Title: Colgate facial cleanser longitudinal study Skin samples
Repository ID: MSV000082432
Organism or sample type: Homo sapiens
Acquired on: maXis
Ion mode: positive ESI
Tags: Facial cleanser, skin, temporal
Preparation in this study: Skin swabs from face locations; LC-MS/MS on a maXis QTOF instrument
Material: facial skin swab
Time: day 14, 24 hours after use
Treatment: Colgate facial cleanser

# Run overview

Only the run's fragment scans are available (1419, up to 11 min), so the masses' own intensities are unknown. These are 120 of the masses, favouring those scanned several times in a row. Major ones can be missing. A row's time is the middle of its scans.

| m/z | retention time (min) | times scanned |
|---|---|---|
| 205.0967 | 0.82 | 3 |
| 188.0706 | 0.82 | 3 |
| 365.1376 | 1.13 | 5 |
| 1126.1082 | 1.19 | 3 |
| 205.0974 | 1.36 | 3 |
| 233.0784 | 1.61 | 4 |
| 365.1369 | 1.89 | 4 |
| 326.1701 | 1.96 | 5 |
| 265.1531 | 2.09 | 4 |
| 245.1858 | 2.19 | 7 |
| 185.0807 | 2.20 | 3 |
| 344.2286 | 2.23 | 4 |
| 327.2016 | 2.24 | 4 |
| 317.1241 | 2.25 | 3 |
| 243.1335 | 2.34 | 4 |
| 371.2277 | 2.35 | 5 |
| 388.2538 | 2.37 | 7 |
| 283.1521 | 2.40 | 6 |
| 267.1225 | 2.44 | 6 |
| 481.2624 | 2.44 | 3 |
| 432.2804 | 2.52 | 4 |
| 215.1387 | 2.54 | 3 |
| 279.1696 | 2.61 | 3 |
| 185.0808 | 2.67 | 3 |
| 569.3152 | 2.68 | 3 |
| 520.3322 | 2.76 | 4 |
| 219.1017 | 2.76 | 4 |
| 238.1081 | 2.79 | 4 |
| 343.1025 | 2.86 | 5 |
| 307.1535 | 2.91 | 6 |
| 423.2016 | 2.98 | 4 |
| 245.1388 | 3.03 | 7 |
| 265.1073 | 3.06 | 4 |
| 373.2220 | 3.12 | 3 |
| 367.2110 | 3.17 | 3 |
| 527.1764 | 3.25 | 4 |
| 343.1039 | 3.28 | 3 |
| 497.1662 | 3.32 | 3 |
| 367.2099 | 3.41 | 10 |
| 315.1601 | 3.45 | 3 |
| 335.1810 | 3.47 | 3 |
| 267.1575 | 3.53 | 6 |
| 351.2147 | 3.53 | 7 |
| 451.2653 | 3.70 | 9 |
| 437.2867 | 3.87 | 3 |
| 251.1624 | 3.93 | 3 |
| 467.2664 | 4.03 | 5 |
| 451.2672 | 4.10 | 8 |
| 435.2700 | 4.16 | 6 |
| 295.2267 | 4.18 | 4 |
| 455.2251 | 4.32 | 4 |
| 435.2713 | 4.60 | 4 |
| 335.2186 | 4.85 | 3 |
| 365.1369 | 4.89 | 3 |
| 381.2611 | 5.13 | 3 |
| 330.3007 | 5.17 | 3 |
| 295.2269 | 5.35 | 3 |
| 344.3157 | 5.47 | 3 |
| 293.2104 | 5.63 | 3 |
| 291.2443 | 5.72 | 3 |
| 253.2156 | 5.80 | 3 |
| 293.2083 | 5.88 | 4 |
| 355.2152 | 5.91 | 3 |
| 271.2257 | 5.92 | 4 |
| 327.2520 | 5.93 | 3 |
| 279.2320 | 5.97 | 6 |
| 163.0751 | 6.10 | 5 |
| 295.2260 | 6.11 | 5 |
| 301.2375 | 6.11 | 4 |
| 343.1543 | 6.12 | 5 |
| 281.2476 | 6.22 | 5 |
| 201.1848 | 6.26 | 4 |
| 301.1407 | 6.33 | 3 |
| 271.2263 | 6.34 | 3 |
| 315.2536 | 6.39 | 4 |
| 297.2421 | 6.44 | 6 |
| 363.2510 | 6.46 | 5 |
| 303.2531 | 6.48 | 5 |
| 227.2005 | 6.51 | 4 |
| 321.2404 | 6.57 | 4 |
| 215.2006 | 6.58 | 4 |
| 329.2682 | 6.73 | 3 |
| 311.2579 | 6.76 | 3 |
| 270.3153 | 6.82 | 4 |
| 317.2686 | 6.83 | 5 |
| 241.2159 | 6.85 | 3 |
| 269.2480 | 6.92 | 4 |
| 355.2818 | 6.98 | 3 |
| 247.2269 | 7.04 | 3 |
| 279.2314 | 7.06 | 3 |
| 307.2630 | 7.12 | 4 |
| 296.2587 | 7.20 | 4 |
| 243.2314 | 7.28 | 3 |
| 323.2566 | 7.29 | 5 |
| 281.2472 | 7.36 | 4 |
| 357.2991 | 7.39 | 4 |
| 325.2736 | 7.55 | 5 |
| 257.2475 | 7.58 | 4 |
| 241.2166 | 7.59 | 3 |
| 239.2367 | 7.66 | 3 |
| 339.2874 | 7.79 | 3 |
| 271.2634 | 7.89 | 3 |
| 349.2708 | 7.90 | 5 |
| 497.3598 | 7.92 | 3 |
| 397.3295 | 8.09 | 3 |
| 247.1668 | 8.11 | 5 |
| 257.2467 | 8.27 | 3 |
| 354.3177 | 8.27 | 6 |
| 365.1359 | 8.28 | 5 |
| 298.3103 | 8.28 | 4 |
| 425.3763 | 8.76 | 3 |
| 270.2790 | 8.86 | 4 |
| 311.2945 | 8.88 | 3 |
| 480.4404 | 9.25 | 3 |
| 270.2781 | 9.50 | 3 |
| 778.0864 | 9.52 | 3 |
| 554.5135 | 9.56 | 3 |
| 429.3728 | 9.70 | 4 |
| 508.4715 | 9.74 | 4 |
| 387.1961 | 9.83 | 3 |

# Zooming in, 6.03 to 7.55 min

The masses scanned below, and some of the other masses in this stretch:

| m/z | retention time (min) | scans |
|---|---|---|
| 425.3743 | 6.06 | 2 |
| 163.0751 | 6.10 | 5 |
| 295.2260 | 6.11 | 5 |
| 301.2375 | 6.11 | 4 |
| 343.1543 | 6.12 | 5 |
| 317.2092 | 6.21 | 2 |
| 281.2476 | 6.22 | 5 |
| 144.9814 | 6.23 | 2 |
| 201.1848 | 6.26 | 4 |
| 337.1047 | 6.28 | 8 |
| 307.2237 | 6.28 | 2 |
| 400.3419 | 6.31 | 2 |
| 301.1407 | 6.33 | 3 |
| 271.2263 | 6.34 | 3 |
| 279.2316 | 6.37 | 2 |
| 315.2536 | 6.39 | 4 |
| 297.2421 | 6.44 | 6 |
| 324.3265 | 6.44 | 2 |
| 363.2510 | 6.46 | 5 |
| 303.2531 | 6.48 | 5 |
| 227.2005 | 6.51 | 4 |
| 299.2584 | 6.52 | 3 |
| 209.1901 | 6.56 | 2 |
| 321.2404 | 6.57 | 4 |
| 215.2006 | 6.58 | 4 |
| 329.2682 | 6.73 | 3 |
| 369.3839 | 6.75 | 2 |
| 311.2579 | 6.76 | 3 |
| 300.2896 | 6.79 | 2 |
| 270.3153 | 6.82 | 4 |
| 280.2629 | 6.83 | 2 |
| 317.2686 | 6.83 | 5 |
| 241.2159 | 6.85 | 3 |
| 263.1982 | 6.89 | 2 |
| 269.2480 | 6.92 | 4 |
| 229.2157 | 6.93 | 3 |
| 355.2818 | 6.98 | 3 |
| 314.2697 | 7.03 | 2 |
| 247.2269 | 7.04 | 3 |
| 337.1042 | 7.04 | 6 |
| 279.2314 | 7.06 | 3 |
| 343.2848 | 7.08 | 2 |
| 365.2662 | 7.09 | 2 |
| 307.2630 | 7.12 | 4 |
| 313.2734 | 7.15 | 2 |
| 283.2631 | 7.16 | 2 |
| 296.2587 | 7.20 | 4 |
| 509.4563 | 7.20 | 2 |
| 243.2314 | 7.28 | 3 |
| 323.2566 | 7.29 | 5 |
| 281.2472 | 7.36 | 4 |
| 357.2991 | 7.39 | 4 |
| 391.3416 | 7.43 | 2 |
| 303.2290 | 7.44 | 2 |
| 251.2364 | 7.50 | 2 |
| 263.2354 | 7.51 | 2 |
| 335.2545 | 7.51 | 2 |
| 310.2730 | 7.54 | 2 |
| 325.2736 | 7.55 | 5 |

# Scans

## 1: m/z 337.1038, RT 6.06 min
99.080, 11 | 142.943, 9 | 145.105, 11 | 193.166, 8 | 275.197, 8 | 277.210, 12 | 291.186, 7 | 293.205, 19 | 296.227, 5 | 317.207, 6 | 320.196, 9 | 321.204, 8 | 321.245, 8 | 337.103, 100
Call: Ion formula C18H18NaO5+; adduct and structure open. This ion alone may not settle the call.

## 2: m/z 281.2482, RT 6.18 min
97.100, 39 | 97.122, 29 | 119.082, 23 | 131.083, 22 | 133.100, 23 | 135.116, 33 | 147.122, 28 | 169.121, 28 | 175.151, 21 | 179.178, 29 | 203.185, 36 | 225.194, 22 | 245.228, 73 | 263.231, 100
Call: Ion formula C18H33O2+; adduct and structure open. A better scan would help confirm this. Much of the strong signal is not assigned to this ion.

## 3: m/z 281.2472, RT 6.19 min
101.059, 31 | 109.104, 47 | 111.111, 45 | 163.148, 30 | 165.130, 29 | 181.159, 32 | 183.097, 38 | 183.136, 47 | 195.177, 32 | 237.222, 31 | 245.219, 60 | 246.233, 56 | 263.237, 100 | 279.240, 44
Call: Precursor loses H2O to 263.237. Low-mass fragments fit 163.148 C12H19+. Formula: undetermined. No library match.

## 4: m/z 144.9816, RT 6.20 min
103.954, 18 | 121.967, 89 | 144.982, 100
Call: Best ion formula, uncertain: C5H2N2NaS+. A better scan would help confirm this.

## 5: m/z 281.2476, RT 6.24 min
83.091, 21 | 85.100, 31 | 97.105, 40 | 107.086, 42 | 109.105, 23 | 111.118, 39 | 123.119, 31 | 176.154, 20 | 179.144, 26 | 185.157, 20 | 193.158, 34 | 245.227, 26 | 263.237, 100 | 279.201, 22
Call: Ion formula C18H33O2+; adduct and structure open.

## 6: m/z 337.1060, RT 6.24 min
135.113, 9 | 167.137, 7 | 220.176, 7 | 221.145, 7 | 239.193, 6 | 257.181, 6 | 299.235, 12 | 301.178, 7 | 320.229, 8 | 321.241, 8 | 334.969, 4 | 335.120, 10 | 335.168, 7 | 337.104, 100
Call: Ion formula C18H18NaO5+; adduct and structure open. This ion alone may not settle the call.

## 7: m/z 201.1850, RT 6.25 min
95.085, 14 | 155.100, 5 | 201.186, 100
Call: Ion C12H25O2+, likely [M+H]+ of C12H24O2; structure open. A better scan would help confirm this. Confidence 0.89.
Structure candidates for C12H24O2 [M+H]+, most likely first:
  0.39 Decyl acetate, CCCCCCCCCCOC(C)=O
  0.07 5-methylhexyl pentanoate, CCCCC(=O)OCCCCC(C)C
  0.54 something else
Peak assignments:
  m/z 201.186 C12H25O2+ precursor
  m/z 95.085 C7H11+

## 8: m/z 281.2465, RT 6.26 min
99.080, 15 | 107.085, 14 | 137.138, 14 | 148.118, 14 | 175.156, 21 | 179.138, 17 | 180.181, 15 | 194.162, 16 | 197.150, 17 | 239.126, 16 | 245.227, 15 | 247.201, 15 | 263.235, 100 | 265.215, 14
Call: Ion formula C18H33O2+; adduct and structure open. Much of the strong signal is not assigned to this ion.

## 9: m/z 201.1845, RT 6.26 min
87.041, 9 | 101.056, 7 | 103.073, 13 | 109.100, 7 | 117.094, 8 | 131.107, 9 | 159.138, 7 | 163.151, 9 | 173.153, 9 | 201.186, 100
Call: Ion C12H25O2+, likely [M+H]+ of C12H24O2; structure open.

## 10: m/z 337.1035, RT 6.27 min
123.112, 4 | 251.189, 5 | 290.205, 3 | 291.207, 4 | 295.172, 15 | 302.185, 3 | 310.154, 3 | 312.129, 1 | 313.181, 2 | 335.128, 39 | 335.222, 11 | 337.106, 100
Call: Best ion formula, uncertain: C18H18NaO5+. This ion alone may not settle the call.

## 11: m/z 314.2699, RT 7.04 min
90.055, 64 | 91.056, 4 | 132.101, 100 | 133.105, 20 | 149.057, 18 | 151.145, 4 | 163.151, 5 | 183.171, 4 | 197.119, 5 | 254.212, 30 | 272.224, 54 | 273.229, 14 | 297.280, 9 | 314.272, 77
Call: Precursor loses C3H6 to 272.224. Low-mass fragments fit 90.055 C3H8NO2+. Formula: undetermined. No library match.

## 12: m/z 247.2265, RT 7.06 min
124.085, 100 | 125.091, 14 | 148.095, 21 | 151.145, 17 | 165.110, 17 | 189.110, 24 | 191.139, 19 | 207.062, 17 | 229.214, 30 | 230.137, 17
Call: Best ion formula, uncertain: C14H31O3+. A better scan would help confirm this. Much of the strong signal is not assigned to this ion.

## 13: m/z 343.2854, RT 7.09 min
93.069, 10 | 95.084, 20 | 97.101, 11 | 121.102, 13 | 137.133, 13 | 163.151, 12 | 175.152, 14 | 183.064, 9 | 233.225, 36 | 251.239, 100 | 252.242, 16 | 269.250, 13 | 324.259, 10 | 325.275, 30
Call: Precursor loses H2O to 325.275. Low-mass fragments fit 137.133 C10H17+, 121.102 C9H13+, 97.101 C7H13+. Formula: undetermined. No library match.

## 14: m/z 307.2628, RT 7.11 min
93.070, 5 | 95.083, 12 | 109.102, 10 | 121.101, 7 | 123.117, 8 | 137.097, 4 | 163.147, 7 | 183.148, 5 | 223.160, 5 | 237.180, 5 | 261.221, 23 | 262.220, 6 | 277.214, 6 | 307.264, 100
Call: A weak lead: FA 18:3 ethyl ester, C20H34O2, [M+H]+. Confidence 0.56.
Peak assignments:
  m/z 307.264 C20H35O2+ precursor
  m/z 277.214 C18H29O2+
  m/z 261.221 C18H29O+
  m/z 137.097 C9H13O+
  m/z 123.117 C9H15+
  m/z 121.101 C9H13+
  m/z 109.102 C8H13+
  m/z 93.070 C7H9+

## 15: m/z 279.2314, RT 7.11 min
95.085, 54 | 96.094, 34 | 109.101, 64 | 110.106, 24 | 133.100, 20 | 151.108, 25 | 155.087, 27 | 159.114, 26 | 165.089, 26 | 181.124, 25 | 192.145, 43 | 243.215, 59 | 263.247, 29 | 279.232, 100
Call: Ion formula C18H31O2+; adduct and structure open. Much of the strong signal is not assigned to this ion.

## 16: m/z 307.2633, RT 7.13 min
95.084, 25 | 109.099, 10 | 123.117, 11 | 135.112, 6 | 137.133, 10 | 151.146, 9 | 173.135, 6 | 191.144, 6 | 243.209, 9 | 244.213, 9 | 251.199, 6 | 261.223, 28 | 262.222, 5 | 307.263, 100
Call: A weak lead: FA 18:3 ethyl ester, C20H34O2, [M+H]+. Confidence 0.57.
Peak assignments:
  m/z 307.263 C20H35O2+ precursor
  m/z 261.223 C18H29O+
  m/z 251.199 C16H27O2+
  m/z 243.209 C18H27+
  m/z 191.144 C13H19O+
  m/z 137.133 C10H17+
  m/z 123.117 C9H15+
  m/z 95.084 C7H11+

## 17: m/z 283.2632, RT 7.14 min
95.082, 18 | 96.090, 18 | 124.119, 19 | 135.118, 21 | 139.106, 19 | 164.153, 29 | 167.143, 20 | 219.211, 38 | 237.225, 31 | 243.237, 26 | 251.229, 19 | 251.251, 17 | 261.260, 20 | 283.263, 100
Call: A weak lead: FA 16:1 ethyl ester, C18H34O2, [M+H]+. Much of the strong signal is not assigned to this ion.

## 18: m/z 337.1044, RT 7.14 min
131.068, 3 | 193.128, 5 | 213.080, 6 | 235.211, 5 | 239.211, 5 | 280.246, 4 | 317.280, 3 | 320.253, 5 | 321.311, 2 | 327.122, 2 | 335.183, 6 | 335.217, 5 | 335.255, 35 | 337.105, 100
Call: Best ion formula, uncertain: C18H18NaO5+. This ion alone may not settle the call.

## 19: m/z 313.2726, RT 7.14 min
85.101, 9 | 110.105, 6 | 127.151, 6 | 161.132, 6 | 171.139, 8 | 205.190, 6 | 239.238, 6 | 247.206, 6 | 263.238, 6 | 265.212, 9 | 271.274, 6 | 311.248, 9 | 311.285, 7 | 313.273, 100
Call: Best ion formula, uncertain: C19H37O3+.

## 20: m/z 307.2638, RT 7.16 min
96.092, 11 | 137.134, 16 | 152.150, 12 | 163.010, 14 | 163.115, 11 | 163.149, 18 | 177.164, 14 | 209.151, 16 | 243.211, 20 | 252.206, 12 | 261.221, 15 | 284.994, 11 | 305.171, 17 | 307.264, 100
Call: A weak lead: FA 18:3 ethyl ester, C20H34O2, [M+H]+.

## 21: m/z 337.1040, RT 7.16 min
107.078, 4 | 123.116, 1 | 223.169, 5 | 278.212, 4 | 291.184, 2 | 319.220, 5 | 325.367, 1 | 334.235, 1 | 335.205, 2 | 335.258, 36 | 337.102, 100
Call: Ion formula C18H18NaO5+; adduct and structure open. This ion alone may not settle the call.

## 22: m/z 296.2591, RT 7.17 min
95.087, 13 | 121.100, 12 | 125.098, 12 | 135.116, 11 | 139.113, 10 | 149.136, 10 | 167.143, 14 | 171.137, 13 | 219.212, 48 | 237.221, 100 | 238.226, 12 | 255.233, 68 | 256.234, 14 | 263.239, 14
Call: Best ion formula, uncertain: C18H34NO2+. A better scan would help confirm this. Confidence 0.80.
Peak assignments:
  m/z 255.233 C16H31O2+
  m/z 237.221 C16H29O+
  m/z 219.212 C16H27+
  m/z 171.137 C10H19O2+
  m/z 167.143 C11H19O+
  m/z 135.116 C10H15+
  m/z 121.100 C9H13+
  m/z 95.087 C7H11+

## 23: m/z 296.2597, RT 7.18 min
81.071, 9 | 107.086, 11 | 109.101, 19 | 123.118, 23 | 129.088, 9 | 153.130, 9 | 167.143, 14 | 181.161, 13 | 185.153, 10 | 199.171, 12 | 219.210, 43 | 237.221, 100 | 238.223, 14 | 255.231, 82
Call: Best ion formula, uncertain: C18H34NO2+. This ion alone may not settle the call. Confidence 0.64.
Peak assignments:
  m/z 255.231 C16H31O2+
  m/z 237.221 C16H29O+
  m/z 219.210 C16H27+
  m/z 185.153 C11H21O2+
  m/z 167.143 C11H19O+
  m/z 123.118 C9H15+
  m/z 109.101 C8H13+
  m/z 107.086 C8H11+

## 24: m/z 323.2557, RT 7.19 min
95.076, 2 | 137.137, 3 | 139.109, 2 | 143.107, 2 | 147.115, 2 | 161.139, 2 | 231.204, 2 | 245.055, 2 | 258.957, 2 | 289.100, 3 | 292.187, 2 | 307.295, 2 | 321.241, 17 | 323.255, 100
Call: Ion formula C20H35O3+; adduct and structure open. A better scan would help confirm this.

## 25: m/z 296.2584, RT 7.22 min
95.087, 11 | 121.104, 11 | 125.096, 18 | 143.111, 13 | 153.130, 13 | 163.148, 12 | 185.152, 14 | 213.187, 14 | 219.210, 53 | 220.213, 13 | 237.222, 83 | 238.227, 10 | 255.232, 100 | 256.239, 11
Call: Best ion formula, uncertain: C18H34NO2+. A better scan would help confirm this. Confidence 0.82.
Peak assignments:
  m/z 255.232 C16H31O2+
  m/z 237.222 C16H29O+
  m/z 219.210 C16H27+
  m/z 163.148 C12H19+
  m/z 125.096 C8H13O+
  m/z 95.087 C7H11+

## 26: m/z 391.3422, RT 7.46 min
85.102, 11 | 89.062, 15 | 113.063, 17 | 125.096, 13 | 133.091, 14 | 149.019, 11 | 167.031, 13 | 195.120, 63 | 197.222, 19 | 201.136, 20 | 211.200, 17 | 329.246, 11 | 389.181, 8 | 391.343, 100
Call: Best ion formula, uncertain: C22H47O5+. A better scan would help confirm this. Much of the strong signal is not assigned to this ion.

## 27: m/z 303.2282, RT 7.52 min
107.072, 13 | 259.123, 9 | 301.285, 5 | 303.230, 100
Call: Ion formula C18H32NaO2+; adduct and structure open. This ion alone may not settle the call.

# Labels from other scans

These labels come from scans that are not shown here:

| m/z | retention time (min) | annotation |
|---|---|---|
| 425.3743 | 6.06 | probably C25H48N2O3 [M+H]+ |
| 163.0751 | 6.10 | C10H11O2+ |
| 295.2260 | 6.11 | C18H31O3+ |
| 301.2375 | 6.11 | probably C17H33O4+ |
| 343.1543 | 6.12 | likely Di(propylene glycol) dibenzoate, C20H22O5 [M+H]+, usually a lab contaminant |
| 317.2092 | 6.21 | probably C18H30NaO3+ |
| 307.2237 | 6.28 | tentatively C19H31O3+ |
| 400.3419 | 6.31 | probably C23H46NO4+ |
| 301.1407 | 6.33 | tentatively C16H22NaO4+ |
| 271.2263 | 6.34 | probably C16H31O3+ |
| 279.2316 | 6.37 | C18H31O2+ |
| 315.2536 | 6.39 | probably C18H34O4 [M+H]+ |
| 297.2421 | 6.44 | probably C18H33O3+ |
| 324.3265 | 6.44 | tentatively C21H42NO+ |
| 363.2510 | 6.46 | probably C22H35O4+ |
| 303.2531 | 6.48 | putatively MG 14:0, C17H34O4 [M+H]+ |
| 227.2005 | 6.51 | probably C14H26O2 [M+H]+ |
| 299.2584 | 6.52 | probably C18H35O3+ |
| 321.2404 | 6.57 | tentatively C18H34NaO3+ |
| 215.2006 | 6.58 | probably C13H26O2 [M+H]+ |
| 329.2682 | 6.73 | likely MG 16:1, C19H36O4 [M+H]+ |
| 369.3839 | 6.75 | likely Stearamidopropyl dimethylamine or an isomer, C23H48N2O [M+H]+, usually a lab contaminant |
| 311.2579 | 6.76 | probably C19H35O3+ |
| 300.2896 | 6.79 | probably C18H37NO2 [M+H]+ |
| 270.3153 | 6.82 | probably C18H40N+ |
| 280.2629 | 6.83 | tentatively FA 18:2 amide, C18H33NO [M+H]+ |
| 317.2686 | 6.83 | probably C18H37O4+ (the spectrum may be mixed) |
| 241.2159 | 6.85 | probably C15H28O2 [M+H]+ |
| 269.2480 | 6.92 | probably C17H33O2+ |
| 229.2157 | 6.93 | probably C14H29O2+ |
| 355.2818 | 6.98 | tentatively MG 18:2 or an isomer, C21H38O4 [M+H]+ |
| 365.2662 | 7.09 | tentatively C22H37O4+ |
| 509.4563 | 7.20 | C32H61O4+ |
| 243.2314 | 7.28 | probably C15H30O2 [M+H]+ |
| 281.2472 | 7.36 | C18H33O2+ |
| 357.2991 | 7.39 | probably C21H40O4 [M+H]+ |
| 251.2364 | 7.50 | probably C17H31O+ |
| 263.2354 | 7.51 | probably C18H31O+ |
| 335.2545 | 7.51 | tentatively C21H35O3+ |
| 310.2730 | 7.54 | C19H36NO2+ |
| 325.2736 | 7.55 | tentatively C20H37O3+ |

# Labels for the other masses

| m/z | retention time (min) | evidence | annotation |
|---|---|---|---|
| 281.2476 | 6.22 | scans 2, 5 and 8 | probably C18H33O2+ (the spectrum may be mixed) |
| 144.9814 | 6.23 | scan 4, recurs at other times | tentatively C5H2N2NaS+ (perhaps background, or a peak's tail) |
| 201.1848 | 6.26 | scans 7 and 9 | probably C12H24O2 [M+H]+ |
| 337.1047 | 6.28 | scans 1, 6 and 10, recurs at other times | probably C18H18NaO5+ (perhaps background, or a peak's tail) |
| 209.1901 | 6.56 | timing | probably [M+H-H2O]+ of the molecule that gives 227.2005 (C14H26O2) |
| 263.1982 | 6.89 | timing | probably [M+Na]+ of the molecule that gives 241.2159 (C15H28O2) |
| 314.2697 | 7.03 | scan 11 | unlabelled |
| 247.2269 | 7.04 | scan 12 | tentatively C14H31O3+ (the spectrum may be mixed) |
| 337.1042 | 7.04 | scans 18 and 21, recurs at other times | tentatively C18H18NaO5+ (perhaps background, or a peak's tail) |
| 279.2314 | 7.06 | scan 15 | probably C18H31O2+ (the spectrum may be mixed) |
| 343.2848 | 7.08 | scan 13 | unlabelled |
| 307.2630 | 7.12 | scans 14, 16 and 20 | tentatively FA 18:3 ethyl ester, C20H34O2 [M+H]+ |
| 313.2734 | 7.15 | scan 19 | tentatively C19H37O3+ |
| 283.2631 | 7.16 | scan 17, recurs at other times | tentatively FA 16:1 ethyl ester, C18H34O2 [M+H]+ (the spectrum may be mixed) (perhaps background, or a peak's tail) |
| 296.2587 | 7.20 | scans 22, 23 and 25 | tentatively C18H34NO2+ |
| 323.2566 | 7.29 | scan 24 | probably C20H35O3+ |
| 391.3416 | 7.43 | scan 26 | tentatively C22H47O5+ (the spectrum may be mixed) |
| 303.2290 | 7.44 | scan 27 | probably C18H32NaO2+ |

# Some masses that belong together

- At 6.51 min, 2 masses probably come from one molecule, C14H26O2: 227.2005 [M+H]+ and 209.1901 [M+H-H2O]+.
- At 6.85 min, 2 masses probably come from one molecule, C15H28O2: 241.2159 [M+H]+ and 263.1982 [M+Na]+.